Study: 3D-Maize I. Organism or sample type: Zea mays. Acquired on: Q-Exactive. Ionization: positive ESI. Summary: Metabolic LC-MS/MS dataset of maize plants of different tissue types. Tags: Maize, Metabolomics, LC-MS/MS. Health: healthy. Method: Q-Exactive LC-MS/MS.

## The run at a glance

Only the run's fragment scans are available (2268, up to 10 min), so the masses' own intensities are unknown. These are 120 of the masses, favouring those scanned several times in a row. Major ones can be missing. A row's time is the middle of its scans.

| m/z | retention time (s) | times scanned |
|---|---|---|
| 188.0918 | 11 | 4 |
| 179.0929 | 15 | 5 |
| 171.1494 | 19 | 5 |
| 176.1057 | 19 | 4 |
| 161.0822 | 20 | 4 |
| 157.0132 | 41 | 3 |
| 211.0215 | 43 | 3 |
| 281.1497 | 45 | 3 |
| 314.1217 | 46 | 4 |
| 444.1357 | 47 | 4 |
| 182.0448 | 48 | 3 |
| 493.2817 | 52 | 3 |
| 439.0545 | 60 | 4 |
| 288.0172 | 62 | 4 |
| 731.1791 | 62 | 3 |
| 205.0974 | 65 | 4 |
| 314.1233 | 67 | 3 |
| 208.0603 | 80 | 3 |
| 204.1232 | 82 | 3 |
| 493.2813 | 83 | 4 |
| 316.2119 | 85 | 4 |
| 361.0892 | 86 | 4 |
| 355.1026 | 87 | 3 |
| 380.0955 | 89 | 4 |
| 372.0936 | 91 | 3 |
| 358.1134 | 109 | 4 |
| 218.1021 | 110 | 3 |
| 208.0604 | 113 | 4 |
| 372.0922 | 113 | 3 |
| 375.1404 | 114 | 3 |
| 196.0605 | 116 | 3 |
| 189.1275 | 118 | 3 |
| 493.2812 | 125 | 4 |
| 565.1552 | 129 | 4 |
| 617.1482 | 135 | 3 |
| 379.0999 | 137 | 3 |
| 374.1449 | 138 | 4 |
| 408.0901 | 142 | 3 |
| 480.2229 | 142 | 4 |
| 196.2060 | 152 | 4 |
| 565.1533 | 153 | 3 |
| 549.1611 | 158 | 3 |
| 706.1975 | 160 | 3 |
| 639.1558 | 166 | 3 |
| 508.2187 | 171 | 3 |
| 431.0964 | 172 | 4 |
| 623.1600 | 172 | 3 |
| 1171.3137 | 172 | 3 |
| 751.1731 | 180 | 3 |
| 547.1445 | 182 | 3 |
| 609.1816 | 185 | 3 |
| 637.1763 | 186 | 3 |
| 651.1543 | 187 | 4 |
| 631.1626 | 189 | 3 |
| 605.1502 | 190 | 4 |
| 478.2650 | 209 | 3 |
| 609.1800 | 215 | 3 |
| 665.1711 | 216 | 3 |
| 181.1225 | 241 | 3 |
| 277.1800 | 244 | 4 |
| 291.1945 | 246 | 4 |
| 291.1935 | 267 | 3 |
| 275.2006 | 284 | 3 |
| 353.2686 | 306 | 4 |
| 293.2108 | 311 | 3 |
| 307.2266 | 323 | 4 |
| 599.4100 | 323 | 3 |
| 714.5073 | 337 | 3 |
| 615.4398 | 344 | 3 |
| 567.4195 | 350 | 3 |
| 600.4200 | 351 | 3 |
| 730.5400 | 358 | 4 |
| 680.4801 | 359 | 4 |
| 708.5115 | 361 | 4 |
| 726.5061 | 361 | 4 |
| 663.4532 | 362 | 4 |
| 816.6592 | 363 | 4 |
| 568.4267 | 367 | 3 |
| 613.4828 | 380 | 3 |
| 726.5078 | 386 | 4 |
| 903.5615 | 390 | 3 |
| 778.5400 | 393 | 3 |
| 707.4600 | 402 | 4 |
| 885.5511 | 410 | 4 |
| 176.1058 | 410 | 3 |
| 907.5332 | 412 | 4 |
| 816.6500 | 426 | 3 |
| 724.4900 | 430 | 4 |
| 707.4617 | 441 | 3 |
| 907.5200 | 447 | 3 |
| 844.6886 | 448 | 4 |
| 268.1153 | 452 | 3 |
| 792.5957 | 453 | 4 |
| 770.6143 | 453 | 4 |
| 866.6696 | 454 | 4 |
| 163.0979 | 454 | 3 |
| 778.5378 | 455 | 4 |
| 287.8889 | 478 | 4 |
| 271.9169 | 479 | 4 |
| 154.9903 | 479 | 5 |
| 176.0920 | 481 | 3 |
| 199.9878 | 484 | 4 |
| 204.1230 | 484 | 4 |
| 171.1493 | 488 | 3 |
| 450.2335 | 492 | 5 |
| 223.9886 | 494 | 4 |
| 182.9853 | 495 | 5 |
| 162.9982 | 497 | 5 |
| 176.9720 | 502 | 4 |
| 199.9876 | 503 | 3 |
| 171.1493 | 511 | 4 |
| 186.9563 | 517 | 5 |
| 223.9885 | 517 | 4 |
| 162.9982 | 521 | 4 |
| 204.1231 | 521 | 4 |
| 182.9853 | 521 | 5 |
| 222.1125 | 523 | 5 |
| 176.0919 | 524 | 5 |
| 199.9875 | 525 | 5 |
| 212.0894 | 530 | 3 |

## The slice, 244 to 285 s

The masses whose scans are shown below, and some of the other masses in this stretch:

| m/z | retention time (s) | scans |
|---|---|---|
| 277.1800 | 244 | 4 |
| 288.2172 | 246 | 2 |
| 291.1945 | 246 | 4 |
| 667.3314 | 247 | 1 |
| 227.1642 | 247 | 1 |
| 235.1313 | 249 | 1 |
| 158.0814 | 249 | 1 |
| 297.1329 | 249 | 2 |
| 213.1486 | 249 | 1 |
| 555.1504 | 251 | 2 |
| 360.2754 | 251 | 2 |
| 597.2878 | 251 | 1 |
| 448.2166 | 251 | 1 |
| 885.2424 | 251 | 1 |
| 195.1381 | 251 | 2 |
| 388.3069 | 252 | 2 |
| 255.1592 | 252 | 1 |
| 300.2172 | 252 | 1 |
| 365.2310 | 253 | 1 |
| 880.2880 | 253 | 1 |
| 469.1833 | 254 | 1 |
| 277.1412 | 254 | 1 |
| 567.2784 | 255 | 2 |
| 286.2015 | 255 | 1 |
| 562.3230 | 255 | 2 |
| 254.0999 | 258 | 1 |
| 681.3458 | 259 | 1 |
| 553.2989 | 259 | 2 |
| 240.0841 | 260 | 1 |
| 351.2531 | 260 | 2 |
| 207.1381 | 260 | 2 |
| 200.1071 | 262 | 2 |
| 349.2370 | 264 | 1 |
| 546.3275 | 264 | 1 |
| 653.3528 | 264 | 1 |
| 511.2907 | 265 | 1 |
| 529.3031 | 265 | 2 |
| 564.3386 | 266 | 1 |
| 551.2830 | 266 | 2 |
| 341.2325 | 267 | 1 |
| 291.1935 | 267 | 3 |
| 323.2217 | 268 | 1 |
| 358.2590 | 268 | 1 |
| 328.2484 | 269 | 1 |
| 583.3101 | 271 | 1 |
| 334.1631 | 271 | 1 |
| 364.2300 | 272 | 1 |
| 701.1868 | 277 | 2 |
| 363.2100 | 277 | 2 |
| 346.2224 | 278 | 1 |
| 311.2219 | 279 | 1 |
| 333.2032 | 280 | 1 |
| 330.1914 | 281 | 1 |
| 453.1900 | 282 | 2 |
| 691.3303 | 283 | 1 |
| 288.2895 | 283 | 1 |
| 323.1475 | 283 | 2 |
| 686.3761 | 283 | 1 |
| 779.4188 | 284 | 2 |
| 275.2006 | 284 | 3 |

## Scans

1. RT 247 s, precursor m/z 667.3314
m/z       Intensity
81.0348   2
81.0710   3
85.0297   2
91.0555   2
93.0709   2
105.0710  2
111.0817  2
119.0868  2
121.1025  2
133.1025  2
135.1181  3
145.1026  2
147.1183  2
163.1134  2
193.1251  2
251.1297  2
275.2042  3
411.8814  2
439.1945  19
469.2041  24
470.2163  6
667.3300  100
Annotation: Ion C32H52NaO13+, likely [M+Na]+ of C32H52O13; structure open. This ion alone may not settle the call.
Peak formulas, by exact mass:
667.3300: precursor
470.2163: C23H34O10+•
469.2041: C21H34NaO10+
439.1945: C20H32NaO9+
251.1297: C14H19O4+
145.1026: C11H13+
135.1181: C10H15+
133.1025: C10H13+
121.1025: C9H13+
119.0868: C9H11+
111.0817: C7H11O+
105.0710: C8H9+
93.0709: C7H9+
81.0710: C6H9+

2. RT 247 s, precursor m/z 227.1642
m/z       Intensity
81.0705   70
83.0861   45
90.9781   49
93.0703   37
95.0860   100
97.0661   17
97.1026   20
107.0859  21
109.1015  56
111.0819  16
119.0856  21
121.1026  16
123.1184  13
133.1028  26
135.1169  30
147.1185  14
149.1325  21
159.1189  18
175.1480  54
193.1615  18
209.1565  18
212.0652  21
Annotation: Ion formula C13H23O3+; adduct and structure open.
Peak formulas, by exact mass:
149.1325: C11H17+ (C2H6O3 lost)
135.1169: C10H15+ (C3H8O3 lost)
119.0856: C9H11+
109.1015: C8H13+
107.0859: C8H11+
95.0860: C7H11+
93.0703: C7H9+
83.0861: C6H11+
81.0705: C6H9+

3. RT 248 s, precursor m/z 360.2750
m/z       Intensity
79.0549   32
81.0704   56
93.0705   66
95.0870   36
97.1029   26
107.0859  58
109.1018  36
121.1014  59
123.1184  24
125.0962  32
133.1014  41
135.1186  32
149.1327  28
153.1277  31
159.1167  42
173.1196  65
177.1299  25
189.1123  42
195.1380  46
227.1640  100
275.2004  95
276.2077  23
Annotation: Ion formula C19H38NO5+; adduct and structure open.
Peak formulas, by exact mass:
275.2004: C18H27O2+
227.1640: C13H23O3+
195.1380: C12H19O2+
189.1123: C9H17O4+
173.1196: C12H15N+•
159.1167: C12H15+
153.1277: C10H17O+
149.1327: C11H17+
133.1014: C10H13+
125.0962: C8H13O+
121.1014: C9H13+
109.1018: C8H13+
107.0859: C8H11+
93.0705: C7H9+
81.0704: C6H9+
79.0549: C6H7+

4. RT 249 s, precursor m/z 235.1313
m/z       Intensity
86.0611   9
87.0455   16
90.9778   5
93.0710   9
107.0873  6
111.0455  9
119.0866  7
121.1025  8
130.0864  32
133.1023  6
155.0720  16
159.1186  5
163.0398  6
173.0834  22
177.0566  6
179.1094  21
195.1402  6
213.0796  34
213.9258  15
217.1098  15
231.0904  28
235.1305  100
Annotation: Ion formula C12H20NaO3+; adduct and structure open. This ion alone may not settle the call.

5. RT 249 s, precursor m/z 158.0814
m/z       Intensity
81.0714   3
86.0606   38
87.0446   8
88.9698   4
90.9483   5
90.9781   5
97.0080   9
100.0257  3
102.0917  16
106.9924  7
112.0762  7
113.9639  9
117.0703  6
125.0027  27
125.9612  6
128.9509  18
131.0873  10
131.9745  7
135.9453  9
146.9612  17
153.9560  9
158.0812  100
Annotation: Ion formula probably C7H12NO3+. This ion alone may not settle the call.

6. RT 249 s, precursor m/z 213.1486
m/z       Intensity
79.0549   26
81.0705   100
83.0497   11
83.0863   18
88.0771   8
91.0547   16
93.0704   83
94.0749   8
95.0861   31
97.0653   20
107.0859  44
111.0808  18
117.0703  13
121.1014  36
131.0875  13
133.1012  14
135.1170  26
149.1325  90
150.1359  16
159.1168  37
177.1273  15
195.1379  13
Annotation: Ion formula C12H21O3+; adduct and structure open.
Peak formulas, by exact mass:
195.1379: C12H19O2+ (H2O lost)
177.1273: C12H17O+ (2 H2O lost)
159.1168: C12H15+ (3 H2O lost)
149.1325: C11H17+ (CH2O2 + H2O lost)
135.1170: C10H15+ (C2H6O3 lost)
133.1012: C10H13+
121.1014: C9H13+ (C3H8O3 lost)
117.0703: C9H9+
111.0808: C7H11O+
107.0859: C8H11+
97.0653: C6H9O+
95.0861: C7H11+
93.0704: C7H9+
91.0547: C7H7+
83.0863: C6H11+
83.0497: C5H7O+
81.0705: C6H9+
79.0549: C6H7+

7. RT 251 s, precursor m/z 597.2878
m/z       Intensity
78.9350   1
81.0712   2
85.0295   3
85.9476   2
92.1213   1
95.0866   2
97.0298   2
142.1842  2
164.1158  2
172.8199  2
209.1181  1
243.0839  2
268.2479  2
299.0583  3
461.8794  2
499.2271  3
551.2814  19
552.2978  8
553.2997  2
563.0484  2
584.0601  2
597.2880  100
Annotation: Ion formula probably C28H46NaO12+. This ion alone may not settle the call.

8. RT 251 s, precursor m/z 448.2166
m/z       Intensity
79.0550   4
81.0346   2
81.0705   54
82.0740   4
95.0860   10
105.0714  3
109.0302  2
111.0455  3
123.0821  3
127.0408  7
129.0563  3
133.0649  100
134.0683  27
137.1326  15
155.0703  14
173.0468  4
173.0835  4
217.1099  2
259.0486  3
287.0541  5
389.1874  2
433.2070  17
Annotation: Ion C20H34NO10+, likely [M+NH4]+ of C20H30O10; structure open.
Peak formulas, by exact mass:
155.0703: C8H11O3+
137.1326: C10H17+
133.0649: C9H9O+
95.0860: C7H11+
81.0705: C6H9+
79.0550: C6H7+

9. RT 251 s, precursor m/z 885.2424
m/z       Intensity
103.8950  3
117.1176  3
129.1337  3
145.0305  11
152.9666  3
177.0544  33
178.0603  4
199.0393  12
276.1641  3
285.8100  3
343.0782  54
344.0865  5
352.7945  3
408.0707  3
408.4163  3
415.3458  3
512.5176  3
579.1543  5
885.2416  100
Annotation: Tentatively COc1cc(C=CC(=O)OCC2OC(COC(C)=O)(OC3OC(COC(C)=O)C(O)C(OC(C)=O)C3OC(C)=O)C(OC(=O)C=Cc3ccc(O)c(OC)c3)C2O)ccc1O or a related isomer (C40H46O21, [M+Na]+). Class: Carboxylic acids and derivatives.
Peak formulas, by exact mass:
885.2416: precursor
579.1543: C21H32NaO17+
343.0782: C16H16NaO7+
199.0393: C12H7O3+
177.0544: C10H9O3+

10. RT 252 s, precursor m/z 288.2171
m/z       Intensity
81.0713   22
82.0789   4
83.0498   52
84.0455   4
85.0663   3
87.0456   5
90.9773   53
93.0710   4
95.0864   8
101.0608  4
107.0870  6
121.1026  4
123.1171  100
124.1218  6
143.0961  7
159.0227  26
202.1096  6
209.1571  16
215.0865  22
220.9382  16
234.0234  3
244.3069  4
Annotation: Ion C15H30NO4+, likely [M+NH4]+ of C15H26O4; structure open.

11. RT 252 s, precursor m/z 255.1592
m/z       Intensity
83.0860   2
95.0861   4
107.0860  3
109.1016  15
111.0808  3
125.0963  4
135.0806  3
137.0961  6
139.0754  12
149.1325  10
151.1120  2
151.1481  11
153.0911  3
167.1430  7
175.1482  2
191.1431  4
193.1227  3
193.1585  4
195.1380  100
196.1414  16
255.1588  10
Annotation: Ion formula C14H23O4+; adduct and structure open.
Peak formulas, by exact mass:
255.1588: precursor
195.1380: C12H19O2+ (C2H4O2 lost)
167.1430: C11H19O+ (C3H4O3 lost)
151.1481: C11H19+
149.1325: C11H17+
139.0754: C8H11O2+
137.0961: C9H13O+
109.1016: C8H13+
95.0861: C7H11+

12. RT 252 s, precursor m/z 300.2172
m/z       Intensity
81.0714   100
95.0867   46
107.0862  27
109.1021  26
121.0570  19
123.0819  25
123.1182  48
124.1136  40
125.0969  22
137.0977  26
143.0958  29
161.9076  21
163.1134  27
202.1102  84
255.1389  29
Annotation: Ion formula probably C16H30NO4+.

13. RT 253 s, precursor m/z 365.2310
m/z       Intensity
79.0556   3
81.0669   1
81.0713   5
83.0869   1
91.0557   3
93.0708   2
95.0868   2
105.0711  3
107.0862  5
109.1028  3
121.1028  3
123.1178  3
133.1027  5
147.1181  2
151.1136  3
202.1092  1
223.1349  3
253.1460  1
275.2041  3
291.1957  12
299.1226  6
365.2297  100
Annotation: Fragments with one fitting formula: 123.1178 C9H15+, 107.0862 C8H11+, 93.0708 C7H9+.

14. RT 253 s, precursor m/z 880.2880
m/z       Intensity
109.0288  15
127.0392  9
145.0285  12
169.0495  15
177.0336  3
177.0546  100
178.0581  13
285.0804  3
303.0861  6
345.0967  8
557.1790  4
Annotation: Appears at about the same time as scan 9, and the two masses fit one molecule, C40H46O21, as [M+Na]+ there and [M+NH4]+ here. Tentatively COc1cc(C=CC(=O)OCC2OC(COC(C)=O)(OC3OC(COC(C)=O)C(O)C(OC(C)=O)C3OC(C)=O)C(OC(=O)C=Cc3ccc(O)c(OC)c3)C2O)ccc1O or a related isomer (C40H46O21, [M+NH4]+). Class: Carboxylic acids and derivatives.
Peak formulas, by exact mass:
345.0967: C18H17O7+
303.0861: C16H15O6+
177.0546: C10H9O3+
169.0495: C8H9O4+
145.0285: C9H5O2+
127.0392: C6H7O3+
109.0288: C6H5O2+

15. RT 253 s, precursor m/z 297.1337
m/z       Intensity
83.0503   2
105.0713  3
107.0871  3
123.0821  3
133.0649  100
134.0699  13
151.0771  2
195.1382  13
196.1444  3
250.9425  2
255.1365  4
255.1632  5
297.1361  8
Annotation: Ion C15H21O6+, likely [M+H]+ of C15H20O6; structure open.
Peak formulas, by exact mass:
297.1361: precursor
195.1382: C12H19O2+
133.0649: C9H9O+

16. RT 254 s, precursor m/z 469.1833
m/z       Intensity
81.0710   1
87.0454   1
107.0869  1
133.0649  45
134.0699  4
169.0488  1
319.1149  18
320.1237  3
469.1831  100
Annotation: Ion formula probably C24H30NaO8+.
Peak formulas, by exact mass:
469.1831: precursor
319.1149: C15H20NaO6+
133.0649: C9H9O+

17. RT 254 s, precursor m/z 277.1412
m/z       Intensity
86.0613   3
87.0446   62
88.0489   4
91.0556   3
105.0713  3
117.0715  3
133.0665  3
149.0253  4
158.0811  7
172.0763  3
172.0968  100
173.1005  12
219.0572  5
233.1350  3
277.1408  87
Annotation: Ion formula probably C14H22NaO4+. This ion alone may not settle the call.

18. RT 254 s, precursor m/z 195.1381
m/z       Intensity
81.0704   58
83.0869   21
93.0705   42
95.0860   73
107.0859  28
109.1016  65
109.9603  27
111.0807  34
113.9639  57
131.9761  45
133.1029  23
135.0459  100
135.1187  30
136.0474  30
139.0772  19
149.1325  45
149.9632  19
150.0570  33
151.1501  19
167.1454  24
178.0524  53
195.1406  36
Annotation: Ion C12H19O2+, likely [M+H]+ of C12H18O2; structure open.

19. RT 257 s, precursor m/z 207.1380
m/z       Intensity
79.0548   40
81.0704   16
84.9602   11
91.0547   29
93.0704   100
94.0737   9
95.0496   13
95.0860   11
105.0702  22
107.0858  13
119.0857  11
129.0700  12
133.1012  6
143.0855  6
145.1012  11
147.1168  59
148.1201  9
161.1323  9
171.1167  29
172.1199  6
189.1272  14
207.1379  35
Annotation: Ion formula C13H19O2+; adduct and structure open.
Peak formulas, by exact mass:
207.1379: precursor
189.1272: C13H17O+ (H2O lost)
171.1167: C13H15+ (2 H2O lost)
161.1323: C12H17+ (CH2O2 lost)
147.1168: C11H15+ (C2H4O2 lost)
145.1012: C11H13+ (C2H6O2 lost)
143.0855: C11H11+
133.1012: C10H13+ (C3H6O2 lost)
129.0700: C10H9+
119.0857: C9H11+ (C4H8O2 lost)
107.0858: C8H11+
105.0702: C8H9+
95.0860: C7H11+
95.0496: C6H7O+
93.0704: C7H9+
91.0547: C7H7+
81.0704: C6H9+
79.0548: C6H7+

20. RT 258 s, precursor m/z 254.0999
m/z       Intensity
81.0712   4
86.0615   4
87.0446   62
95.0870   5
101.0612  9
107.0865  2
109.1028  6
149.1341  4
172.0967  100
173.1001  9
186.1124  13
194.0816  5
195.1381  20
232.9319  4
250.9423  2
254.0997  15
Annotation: Ion C10H17NNaO5+, likely [M+Na]+ of C10H17NO5; structure open. This ion alone may not settle the call.
Peak formulas, by exact mass:
254.0997: precursor
194.0816: C10H12NO3+
186.1124: C9H16NO3+ (CHNaO2 lost)
172.0967: C8H14NO3+ (C2H3NaO2 lost)
87.0446: C4H7O2+

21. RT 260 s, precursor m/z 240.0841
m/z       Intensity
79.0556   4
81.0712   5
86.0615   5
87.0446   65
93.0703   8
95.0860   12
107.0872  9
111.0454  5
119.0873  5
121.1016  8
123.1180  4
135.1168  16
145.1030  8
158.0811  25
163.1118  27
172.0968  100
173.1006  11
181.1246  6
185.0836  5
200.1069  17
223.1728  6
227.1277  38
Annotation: Ion C9H15NNaO5+, likely [M+Na]+ of C9H15NO5; structure open. Class: Carboxylic acids and derivatives. This ion alone may not settle the call.
Peak formulas, by exact mass:
172.0968: C8H14NO3+ (CHNaO2 lost)
158.0811: C7H12NO3+ (C2H3NaO2 lost)
95.0860: C7H11+
93.0703: C7H9+
87.0446: C4H7O2+

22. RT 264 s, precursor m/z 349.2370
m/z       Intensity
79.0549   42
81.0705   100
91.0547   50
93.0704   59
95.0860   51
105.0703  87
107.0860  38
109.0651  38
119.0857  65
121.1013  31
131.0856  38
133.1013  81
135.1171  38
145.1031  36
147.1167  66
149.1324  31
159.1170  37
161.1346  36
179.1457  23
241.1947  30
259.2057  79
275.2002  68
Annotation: Ion formula C21H33O4+; adduct and structure open.
Peak formulas, by exact mass:
275.2002: C18H27O2+ (C3H6O2 lost)
259.2057: C18H27O+ (C3H6O3 lost)
241.1947: C18H25+
159.1170: C12H15+
149.1324: C11H17+
147.1167: C11H15+
135.1171: C10H15+
133.1013: C10H13+
131.0856: C10H11+
121.1013: C9H13+
119.0857: C9H11+
109.0651: C7H9O+
107.0860: C8H11+
105.0703: C8H9+
95.0860: C7H11+
93.0704: C7H9+
91.0547: C7H7+
81.0705: C6H9+
79.0549: C6H7+

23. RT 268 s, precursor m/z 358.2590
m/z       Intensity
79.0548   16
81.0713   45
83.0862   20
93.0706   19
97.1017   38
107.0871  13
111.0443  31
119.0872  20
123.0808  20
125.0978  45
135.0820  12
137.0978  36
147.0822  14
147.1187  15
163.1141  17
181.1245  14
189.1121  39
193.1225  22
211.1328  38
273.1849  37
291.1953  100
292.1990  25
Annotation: Ion C19H36NO5+, likely [M+NH4]+ of C19H32O5; structure open.
Peak formulas, by exact mass:
291.1953: C18H27O3+
273.1849: C18H25O2+
211.1328: C12H19O3+
193.1225: C12H17O2+
189.1121: C9H17O4+
123.0808: C8H11O+
111.0443: C6H7O2+
97.1017: C7H13+
93.0706: C7H9+
83.0862: C6H11+
79.0548: C6H7+

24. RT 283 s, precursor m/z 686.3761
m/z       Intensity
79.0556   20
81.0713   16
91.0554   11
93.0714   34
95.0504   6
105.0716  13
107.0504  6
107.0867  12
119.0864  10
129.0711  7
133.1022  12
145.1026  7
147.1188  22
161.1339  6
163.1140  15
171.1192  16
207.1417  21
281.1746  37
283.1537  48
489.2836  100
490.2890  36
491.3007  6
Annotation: Fragments with one fitting formula: 133.1022 C10H13+, 119.0864 C9H11+.

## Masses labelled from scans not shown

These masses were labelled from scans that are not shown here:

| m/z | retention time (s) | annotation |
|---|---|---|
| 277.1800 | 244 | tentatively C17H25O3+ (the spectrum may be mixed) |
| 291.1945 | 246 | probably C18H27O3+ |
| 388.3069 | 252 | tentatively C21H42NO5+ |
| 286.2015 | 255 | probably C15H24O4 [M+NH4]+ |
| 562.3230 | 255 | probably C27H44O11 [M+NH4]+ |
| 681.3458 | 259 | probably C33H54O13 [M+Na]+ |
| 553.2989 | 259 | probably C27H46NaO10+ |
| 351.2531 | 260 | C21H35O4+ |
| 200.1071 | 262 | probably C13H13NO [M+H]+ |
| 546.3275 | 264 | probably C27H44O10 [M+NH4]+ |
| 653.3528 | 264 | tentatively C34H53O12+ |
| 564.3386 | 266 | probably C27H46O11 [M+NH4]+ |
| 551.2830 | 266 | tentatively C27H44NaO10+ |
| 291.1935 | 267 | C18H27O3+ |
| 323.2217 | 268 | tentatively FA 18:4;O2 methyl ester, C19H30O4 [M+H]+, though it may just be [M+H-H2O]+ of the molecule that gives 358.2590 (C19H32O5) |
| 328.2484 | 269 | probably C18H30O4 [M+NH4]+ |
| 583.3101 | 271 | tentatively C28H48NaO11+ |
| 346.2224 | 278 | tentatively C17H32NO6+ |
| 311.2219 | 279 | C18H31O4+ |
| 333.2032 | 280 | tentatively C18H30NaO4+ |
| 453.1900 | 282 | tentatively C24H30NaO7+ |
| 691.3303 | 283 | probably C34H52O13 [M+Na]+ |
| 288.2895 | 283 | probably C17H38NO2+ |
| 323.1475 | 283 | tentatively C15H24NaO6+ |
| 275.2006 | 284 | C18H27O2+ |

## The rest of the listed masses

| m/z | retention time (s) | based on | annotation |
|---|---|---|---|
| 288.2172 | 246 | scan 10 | probably C15H26O4 [M+NH4]+ |
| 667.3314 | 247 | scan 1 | probably C32H52O13 [M+Na]+ |
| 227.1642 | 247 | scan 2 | C13H23O3+ |
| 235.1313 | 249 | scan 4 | probably C12H20NaO3+ |
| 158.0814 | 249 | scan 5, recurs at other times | tentatively C7H12NO3+ (perhaps background, or a peak's tail) |
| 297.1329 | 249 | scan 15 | probably C15H20O6 [M+H]+ |
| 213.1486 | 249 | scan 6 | C12H21O3+ |
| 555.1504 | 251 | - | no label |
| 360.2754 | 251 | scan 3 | C19H38NO5+ |
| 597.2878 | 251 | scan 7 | tentatively C28H46NaO12+ |
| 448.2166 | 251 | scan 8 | probably C20H30O10 [M+NH4]+ |
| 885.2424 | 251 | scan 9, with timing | probably [M+Na]+ of the molecule that gives 880.2880 (C40H46O21) |
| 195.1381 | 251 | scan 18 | probably C12H18O2 [M+H]+ |
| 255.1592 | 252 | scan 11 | C14H23O4+ |
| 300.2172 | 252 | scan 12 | tentatively C16H30NO4+ |
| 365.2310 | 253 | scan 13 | no label |
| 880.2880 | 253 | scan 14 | tentatively COc1cc(C=CC(=O)OCC2OC(COC(C)=O)(OC3OC(COC(C)=O)C(O)C(OC(C)=O)C3OC(C)=O)C(OC(=O)C=Cc3ccc(O)c(OC)c3)C2O)ccc1O or an isomer, C40H46O21 [M+NH4]+ |
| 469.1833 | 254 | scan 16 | tentatively C24H30NaO8+ |
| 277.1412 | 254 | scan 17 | tentatively C14H22NaO4+ |
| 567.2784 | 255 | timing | probably [M+Na]+ of the molecule that gives 562.3230 (C27H44O11) |
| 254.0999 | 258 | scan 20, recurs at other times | probably C10H17NO5 [M+Na]+ (perhaps background, or a peak's tail) |
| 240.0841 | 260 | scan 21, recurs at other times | probably C9H15NO5 [M+Na]+ (perhaps background, or a peak's tail) |
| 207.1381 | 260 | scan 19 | C13H19O2+ |
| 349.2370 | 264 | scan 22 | C21H33O4+ |
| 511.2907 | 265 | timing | probably [M+H-2H2O]+ of the molecule that gives 564.3386 (C27H46O11) |
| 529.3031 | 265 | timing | probably [M+H-H2O]+ of the molecule that gives 564.3386 (C27H46O11) |
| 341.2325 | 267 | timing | probably [M+H]+ of the molecule that gives 358.2590 (C19H32O5) |
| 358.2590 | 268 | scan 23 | probably C19H32O5 [M+NH4]+ |
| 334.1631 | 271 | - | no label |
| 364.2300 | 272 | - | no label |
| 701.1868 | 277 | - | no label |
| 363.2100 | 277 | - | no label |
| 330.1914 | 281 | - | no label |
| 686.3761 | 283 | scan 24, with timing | probably [M+NH4]+ of the molecule that gives 691.3303 (C34H52O13) |
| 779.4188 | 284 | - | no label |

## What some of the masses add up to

- At 253 s, 2 masses probably come from one molecule, tentatively COc1cc(C=CC(=O)OCC2OC(COC(C)=O)(OC3OC(COC(C)=O)C(O)C(OC(C)=O)C3OC(C)=O)C(OC(=O)C=Cc3ccc(O)c(OC)c3)C2O)ccc1O or an isomer (C40H46O21): 880.2880 [M+NH4]+ and 885.2424 [M+Na]+.
- At 255 s, 2 masses probably come from one molecule, C27H44O11: 562.3230 [M+NH4]+ and 567.2784 [M+Na]+.
- At 266 s, 3 masses probably come from one molecule, C27H46O11: 564.3386 [M+NH4]+, 529.3031 [M+H-H2O]+ and 511.2907 [M+H-2H2O]+.
- At 268 s, 2 masses probably come from one molecule, C19H32O5: 358.2590 [M+NH4]+ and 341.2325 [M+H]+.
- At 283 s, 2 masses probably come from one molecule, C34H52O13: 691.3303 [M+Na]+ and 686.3761 [M+NH4]+.